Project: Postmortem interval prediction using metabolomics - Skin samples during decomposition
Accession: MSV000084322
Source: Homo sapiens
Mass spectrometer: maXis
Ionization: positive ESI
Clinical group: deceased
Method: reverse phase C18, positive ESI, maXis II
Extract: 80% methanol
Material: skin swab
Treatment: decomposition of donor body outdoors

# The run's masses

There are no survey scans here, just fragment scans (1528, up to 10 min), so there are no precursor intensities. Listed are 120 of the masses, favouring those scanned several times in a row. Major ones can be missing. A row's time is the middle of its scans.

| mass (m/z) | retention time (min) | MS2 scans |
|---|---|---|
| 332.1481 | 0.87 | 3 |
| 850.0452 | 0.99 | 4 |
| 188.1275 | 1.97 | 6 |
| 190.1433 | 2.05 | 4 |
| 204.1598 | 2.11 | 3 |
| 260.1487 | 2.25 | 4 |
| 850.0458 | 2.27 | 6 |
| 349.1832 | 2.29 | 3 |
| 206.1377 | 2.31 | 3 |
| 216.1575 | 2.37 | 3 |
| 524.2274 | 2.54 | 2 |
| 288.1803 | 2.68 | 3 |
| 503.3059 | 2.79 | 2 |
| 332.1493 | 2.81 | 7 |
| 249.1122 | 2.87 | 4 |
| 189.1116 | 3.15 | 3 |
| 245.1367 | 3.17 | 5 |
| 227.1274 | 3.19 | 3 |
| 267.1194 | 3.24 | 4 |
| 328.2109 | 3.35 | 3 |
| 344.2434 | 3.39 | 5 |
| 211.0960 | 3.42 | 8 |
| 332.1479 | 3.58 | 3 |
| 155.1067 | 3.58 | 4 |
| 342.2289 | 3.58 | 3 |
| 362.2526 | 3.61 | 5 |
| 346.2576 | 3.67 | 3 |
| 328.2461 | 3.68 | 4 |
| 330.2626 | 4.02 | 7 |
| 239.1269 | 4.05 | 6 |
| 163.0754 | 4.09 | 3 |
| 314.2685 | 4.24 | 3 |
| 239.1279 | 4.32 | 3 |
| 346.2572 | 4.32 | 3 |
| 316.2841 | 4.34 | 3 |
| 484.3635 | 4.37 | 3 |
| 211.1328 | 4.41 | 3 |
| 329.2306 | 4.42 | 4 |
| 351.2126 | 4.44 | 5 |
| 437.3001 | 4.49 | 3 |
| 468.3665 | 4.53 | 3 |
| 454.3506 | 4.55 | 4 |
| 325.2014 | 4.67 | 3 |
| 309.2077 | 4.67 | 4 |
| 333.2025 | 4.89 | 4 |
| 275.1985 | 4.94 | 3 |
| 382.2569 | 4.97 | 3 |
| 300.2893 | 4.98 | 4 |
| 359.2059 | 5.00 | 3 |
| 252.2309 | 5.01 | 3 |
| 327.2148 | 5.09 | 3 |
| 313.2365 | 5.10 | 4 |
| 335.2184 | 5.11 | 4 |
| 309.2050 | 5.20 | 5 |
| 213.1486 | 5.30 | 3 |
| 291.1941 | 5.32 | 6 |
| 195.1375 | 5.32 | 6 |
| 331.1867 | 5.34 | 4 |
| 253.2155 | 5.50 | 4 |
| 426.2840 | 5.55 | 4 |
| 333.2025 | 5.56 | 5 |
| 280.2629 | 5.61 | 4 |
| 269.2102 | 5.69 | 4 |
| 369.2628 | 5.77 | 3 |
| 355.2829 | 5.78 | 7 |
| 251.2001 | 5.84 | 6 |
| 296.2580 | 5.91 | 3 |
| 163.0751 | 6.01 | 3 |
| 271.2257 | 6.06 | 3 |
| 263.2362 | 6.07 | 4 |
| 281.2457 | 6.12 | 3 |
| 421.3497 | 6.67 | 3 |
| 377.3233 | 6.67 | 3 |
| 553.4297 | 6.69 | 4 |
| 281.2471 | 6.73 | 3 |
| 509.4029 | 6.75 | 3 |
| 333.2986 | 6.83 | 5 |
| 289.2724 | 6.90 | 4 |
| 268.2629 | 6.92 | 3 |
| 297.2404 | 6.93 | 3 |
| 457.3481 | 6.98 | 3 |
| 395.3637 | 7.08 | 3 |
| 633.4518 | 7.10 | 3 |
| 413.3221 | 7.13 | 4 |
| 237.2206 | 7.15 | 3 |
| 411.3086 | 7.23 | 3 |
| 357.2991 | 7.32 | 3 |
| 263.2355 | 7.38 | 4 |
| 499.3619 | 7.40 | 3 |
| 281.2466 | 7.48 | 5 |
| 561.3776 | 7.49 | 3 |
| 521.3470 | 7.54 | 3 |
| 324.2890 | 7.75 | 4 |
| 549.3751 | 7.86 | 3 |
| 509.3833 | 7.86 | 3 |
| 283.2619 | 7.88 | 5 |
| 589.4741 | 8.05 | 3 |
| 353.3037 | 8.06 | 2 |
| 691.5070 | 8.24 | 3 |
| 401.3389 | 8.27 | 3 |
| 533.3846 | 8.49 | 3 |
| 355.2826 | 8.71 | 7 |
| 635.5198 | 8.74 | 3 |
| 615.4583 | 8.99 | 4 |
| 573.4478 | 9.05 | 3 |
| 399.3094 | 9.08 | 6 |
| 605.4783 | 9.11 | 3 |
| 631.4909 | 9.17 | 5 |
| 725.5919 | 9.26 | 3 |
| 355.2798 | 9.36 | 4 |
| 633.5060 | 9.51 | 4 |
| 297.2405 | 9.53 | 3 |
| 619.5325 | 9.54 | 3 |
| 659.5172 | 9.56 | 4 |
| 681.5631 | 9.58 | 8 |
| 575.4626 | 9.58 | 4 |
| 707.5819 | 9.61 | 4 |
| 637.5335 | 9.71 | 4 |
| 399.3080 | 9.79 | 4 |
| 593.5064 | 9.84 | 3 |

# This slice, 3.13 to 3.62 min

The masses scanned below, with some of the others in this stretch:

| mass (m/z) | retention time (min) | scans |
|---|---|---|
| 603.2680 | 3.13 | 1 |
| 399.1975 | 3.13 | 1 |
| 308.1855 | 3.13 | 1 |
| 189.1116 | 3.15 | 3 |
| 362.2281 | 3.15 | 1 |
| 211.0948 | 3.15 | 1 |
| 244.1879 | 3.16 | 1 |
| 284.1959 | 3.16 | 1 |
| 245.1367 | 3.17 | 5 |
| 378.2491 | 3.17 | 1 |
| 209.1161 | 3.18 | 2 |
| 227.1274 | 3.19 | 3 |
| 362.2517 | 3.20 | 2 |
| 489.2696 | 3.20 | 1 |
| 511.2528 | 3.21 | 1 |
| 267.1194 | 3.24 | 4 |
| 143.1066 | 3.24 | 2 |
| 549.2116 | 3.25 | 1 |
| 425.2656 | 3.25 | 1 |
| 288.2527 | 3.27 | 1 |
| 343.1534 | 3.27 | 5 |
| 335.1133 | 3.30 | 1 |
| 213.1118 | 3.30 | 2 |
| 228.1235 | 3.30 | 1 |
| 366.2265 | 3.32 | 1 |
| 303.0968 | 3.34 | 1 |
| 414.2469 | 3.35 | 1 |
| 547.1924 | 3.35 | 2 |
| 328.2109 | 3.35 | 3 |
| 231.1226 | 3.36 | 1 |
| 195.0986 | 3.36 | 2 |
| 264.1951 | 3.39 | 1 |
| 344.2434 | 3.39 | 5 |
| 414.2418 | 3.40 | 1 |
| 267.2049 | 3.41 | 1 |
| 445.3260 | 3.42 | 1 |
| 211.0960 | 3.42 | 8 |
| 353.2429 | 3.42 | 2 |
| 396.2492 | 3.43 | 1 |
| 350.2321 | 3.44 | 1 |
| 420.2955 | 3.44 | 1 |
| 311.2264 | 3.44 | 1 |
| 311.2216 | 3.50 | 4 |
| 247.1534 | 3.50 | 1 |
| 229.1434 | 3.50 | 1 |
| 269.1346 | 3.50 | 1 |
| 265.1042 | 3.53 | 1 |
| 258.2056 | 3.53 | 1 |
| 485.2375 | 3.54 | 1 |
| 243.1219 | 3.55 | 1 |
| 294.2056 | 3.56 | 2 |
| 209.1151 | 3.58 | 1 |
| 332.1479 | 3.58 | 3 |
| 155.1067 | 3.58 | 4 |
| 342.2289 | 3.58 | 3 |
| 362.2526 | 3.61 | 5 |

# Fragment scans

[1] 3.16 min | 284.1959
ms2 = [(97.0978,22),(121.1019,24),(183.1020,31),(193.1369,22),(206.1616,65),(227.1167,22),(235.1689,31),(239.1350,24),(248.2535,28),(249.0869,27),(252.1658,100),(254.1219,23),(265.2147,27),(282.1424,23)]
Fragments with one fitting formula: 121.1019 C9H13+. Formula: undetermined. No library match.

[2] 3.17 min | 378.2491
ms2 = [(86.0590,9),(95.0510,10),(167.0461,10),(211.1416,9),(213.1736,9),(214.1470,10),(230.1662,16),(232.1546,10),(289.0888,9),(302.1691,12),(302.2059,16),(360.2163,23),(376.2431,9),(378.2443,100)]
Fragments with one fitting formula: 95.0510 C6H7O+, 86.0590 C4H8NO+. Formula: undetermined. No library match.

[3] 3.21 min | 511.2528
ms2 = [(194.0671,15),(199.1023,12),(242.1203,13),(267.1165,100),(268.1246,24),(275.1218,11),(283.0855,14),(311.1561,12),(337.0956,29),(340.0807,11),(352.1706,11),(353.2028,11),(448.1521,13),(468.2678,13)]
Best ion formula, uncertain: C24H40NaO10+. Another ion of the same compound would help confirm this. Confidence 0.86.

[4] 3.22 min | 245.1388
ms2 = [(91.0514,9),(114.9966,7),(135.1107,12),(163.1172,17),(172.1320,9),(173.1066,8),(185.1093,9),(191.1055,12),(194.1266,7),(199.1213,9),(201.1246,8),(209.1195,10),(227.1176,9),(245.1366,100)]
Best ion formula, uncertain: C12H21O5+. A better scan would help confirm this.

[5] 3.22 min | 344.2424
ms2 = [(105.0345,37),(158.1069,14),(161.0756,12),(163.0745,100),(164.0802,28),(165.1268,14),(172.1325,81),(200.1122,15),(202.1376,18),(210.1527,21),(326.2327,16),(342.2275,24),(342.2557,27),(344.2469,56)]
Best ion formula, uncertain: C18H34NO5+. Confidence 0.56.
Peaks:
  344.2469: C18H34NO5+ (precursor)
  326.2327: C18H32NO4+ (loss of H2O)
  172.1325: C9H18NO2+
  165.1268: C11H17O+
  163.0745: C10H11O2+
  105.0345: C7H5O+

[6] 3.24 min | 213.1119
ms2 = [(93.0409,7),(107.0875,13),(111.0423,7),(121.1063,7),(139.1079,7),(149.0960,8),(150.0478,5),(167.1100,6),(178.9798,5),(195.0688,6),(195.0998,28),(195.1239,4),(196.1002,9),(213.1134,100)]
Best ion formula, uncertain: C11H17O4+.

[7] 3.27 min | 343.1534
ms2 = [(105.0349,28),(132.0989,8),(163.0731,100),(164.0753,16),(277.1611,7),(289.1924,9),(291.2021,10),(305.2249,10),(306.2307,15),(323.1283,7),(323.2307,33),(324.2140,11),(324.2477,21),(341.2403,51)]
Best ion formula, uncertain: C20H23O5+. Much of the strong signal is not assigned to this ion.

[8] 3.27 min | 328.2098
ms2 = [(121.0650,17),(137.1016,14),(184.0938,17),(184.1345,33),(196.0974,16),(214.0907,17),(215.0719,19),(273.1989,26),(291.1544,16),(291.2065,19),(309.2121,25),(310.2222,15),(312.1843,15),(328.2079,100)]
Formula: undetermined. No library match.

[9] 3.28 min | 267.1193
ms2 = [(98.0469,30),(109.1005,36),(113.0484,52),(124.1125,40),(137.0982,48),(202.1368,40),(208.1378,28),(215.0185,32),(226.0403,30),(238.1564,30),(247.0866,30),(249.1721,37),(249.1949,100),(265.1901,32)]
Best ion formula, uncertain: C12H20NaO5+. Another ion of the same compound would help confirm this.

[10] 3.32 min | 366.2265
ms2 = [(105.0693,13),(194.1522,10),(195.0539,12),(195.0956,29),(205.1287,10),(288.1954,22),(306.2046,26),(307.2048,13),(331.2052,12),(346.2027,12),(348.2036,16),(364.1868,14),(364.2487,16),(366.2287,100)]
Best ion formula, uncertain: C20H32NO5+. A better scan would help confirm this.

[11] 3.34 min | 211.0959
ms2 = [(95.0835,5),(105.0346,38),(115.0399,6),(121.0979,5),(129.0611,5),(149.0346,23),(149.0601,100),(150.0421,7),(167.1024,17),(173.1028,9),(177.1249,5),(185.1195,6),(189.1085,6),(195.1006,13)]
Ion C11H15O4+, likely [M+H]+ of C11H14O4; structure open. Confidence 0.83.
Peaks:
  149.0601: C9H9O2+ (loss of C2H6O2)
  115.0399: C5H7O3+ (loss of C6H8O)
  105.0346: C7H5O+
Candidates for C11H14O4 [M+H]+, with the chance of each:
  2-(2-Hydroxyethoxy)ethyl benzoate, O=C(OCCOCCO)c1ccccc1: 0.37
  not listed: 0.63

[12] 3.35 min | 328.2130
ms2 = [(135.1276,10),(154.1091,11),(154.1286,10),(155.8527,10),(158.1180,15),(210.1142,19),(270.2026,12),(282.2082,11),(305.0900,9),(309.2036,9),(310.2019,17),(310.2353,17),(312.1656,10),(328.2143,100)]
Best ion formula, uncertain: C17H30NO5+.

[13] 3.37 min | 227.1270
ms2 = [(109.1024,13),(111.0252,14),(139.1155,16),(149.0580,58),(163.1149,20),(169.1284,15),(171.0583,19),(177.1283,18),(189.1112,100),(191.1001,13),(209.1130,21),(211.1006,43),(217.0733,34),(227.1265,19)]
Best ion formula, uncertain: C12H19O4+. A better scan would help confirm this.

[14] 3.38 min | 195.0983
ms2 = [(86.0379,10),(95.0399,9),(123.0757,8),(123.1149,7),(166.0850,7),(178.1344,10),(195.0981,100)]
Best ion formula, uncertain: C9H16NaO3+. A better scan would help confirm this.

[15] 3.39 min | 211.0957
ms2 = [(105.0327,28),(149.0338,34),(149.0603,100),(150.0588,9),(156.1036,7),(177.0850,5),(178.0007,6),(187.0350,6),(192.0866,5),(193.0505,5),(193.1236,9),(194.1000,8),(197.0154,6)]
[M+H]+ of C11H14O4; best candidate, uncertain: 2-(2-Hydroxyethoxy)ethyl benzoate, O=C(OCCOCCO)c1ccccc1. A better scan would help confirm this. Confidence 0.52.
Peaks:
  149.0603: C9H9O2+ (loss of C2H6O2)
  105.0327: C7H5O+
Candidates for C11H14O4 [M+H]+, with the chance of each:
  2-(2-Hydroxyethoxy)ethyl benzoate, O=C(OCCOCCO)c1ccccc1: 0.52
  2-(1-hydroxyethoxy)ethyl benzoate, CC(O)OCCOC(=O)c1ccccc1: 0.03
  not listed: 0.45

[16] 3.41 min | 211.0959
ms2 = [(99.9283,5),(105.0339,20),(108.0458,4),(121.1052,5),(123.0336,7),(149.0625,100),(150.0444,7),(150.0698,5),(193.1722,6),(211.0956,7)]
The ion is C11H15O4+. A better scan would help confirm this. Much of the strong signal is not assigned to this ion.

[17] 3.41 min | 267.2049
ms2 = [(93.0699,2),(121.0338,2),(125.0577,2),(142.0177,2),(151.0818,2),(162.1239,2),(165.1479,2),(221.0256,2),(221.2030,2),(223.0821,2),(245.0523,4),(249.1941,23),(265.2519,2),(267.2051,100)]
Losses from the precursor: H2O to 249.1941. Ranked ion formulas (unconfirmed): C15H27N2O2+ 0.73. The first would be C15H26N2O2 as [M+H]+. If C15H27N2O2+: assigned product ions: 249.1941 C15H25N2O+, 221.2030 C14H25N2+, 93.0699 C7H9+. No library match.

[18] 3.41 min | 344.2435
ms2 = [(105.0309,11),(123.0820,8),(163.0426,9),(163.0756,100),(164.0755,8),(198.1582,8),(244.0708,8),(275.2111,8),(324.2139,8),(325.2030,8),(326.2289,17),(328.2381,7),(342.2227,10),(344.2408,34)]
Best ion formula, uncertain: C18H34NO5+. This spectrum alone may not be enough to confirm it. Confidence 0.63.
Peaks:
  344.2408: C18H34NO5+ (precursor)
  163.0756: C10H11O2+
  123.0820: C8H11O+

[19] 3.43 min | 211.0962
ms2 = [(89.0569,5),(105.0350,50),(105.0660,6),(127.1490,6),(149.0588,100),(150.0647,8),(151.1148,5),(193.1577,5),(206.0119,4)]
[M+H]+ of C11H14O4, probably 2-(2-Hydroxyethoxy)ethyl benzoate, O=C(OCCOCCO)c1ccccc1. A better scan would help confirm this. Confidence 0.77.
Peaks:
  149.0588: C9H9O2+ (loss of C2H6O2)
  105.0350: C7H5O+ benzoyl
Candidates for C11H14O4 [M+H]+, with the chance of each:
  2-(2-Hydroxyethoxy)ethyl benzoate, O=C(OCCOCCO)c1ccccc1: 0.77
  not listed: 0.23

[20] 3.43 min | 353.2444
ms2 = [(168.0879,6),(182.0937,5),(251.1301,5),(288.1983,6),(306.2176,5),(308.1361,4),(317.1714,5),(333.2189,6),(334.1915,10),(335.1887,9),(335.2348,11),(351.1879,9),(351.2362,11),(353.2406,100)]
Best ion formula, uncertain: C19H33N2O4+. A better scan would help confirm this.

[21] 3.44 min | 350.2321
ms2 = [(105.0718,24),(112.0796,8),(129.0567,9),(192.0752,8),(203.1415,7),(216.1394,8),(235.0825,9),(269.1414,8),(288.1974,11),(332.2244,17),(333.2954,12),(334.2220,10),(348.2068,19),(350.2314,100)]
Best ion formula, uncertain: C20H32NO4+.

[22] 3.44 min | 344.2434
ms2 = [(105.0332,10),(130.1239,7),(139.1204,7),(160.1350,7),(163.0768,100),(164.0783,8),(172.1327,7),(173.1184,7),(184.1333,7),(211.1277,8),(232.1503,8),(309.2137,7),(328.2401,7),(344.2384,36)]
Best ion formula, uncertain: C18H34NO5+. This spectrum alone may not be enough to confirm it. Confidence 0.65.
Peaks:
  184.1333: C10H18NO2+
  173.1184: C9H17O3+
  172.1327: C9H18NO2+
  163.0768: C10H11O2+
  160.1350: C8H18NO2+
  105.0332: C7H5O+

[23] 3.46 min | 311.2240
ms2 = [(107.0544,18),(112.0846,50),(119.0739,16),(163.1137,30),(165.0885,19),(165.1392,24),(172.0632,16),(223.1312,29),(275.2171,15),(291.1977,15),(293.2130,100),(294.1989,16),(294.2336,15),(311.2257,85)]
Losses from the precursor: NH3 to 294.1989, H2O to 293.2130. Fragments with one fitting formula: 165.1392 C10H17N2+. Formula: undetermined. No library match.

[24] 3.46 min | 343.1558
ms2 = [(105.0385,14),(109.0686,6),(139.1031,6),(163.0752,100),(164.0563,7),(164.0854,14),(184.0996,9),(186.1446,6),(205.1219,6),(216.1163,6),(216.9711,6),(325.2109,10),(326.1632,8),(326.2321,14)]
[M+H]+ of C20H22O5; probably Di(propylene glycol) dibenzoate, CC(COCC(C)OC(=O)c1ccccc1)OC(=O)c1ccccc1 or a near isomer. Confidence 0.75.
Peaks:
  205.1219: C13H17O2+
  163.0752: C10H11O2+
Candidates for C20H22O5 [M+H]+, with the chance of each:
  Di(propylene glycol) dibenzoate, CC(COCC(C)OC(=O)c1ccccc1)OC(=O)c1ccccc1: 0.43
  not listed: 0.57

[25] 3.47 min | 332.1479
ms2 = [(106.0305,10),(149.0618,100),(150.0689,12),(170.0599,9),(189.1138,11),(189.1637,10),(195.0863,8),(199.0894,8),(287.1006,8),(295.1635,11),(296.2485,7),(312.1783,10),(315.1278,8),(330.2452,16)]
Best ion formula, uncertain: C18H22NO5+. Much of the strong signal is not assigned to this ion.

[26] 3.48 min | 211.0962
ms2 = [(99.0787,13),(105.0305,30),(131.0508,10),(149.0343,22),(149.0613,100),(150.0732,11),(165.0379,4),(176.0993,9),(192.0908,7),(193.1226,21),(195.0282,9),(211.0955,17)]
[M+H]+ of C11H14O4, probably 2-(2-Hydroxyethoxy)ethyl benzoate, O=C(OCCOCCO)c1ccccc1. A better scan would help confirm this. Confidence 0.77.
Peaks:
  211.0955: C11H15O4+ (precursor)
  149.0613: C9H9O2+ (loss of C2H6O2)
  131.0508: C9H7O+
  99.0787: C6H11O+
Candidates for C11H14O4 [M+H]+, with the chance of each:
  2-(2-Hydroxyethoxy)ethyl benzoate, O=C(OCCOCCO)c1ccccc1: 0.77
  not listed: 0.23

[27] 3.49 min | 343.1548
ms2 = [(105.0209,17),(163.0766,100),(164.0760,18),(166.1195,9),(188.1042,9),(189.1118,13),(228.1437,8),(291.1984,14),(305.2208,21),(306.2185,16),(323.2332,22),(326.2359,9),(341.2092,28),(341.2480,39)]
The ion is C20H23O5+. A better scan would help confirm this.

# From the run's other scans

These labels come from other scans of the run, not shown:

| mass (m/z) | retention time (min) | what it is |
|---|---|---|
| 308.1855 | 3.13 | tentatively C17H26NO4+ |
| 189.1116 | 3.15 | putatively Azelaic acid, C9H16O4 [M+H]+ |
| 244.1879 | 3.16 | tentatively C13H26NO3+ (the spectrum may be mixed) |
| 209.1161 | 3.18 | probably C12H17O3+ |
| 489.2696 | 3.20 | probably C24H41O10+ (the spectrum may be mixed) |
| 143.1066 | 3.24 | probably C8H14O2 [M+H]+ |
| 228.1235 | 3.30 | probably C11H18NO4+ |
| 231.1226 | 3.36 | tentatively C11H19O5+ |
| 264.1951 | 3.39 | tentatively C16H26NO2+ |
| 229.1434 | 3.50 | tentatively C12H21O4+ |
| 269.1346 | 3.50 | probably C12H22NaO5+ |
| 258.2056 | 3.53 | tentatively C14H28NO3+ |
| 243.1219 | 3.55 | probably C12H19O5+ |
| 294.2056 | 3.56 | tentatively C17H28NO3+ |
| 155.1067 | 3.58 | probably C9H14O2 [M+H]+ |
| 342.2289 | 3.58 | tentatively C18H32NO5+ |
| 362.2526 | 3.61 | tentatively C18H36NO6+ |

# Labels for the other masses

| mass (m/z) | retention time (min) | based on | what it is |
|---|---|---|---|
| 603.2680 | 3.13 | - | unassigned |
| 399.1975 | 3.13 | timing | probably [2M+Na]+ of the molecule that gives 189.1116 (putatively Azelaic acid) |
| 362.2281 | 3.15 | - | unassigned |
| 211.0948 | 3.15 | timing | probably [M+Na]+ of the molecule that gives 189.1116 (putatively Azelaic acid) |
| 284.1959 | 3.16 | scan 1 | unassigned |
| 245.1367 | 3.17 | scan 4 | tentatively C12H21O5+ |
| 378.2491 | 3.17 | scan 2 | unassigned |
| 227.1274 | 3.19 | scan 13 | tentatively C12H19O4+ |
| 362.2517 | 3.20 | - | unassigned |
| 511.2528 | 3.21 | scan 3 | tentatively C24H40NaO10+ |
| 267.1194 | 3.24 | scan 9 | tentatively C12H20NaO5+ |
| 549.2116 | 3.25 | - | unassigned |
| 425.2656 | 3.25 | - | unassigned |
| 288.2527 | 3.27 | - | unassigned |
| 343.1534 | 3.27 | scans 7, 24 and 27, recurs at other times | likely Di(propylene glycol) dibenzoate or an isomer, C20H22O5 [M+H]+, usually a lab contaminant (perhaps background, or a peak's tail) |
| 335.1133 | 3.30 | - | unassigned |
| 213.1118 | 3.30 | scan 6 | tentatively C11H17O4+ |
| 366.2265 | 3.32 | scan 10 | tentatively C20H32NO5+ |
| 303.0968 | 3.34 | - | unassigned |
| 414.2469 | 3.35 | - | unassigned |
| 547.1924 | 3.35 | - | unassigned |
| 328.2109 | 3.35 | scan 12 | tentatively C17H30NO5+ |
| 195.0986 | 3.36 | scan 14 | tentatively C9H16NaO3+ |
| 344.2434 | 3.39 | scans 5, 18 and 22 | tentatively C18H34NO5+ |
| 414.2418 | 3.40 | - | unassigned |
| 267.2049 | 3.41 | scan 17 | unassigned |
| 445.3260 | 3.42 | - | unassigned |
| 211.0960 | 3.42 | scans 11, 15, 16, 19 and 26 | likely 2-(2-Hydroxyethoxy)ethyl benzoate, C11H14O4 [M+H]+, usually a lab contaminant |
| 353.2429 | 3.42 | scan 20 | tentatively C19H33N2O4+ |
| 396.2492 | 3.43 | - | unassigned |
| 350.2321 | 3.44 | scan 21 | tentatively C20H32NO4+ |
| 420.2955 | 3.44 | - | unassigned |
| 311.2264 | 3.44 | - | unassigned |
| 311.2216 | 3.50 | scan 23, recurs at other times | unassigned (perhaps background, or a peak's tail) |
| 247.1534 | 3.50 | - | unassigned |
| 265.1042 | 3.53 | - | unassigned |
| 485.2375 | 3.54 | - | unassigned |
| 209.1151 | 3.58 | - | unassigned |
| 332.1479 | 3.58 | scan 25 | tentatively C18H22NO5+ (the spectrum may be mixed) |

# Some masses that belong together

- At 3.15 min, 3 masses probably come from one molecule, putatively Azelaic acid (C9H16O4): 189.1116 [M+H]+, 211.0948 [M+Na]+ and 399.1975 [2M+Na]+.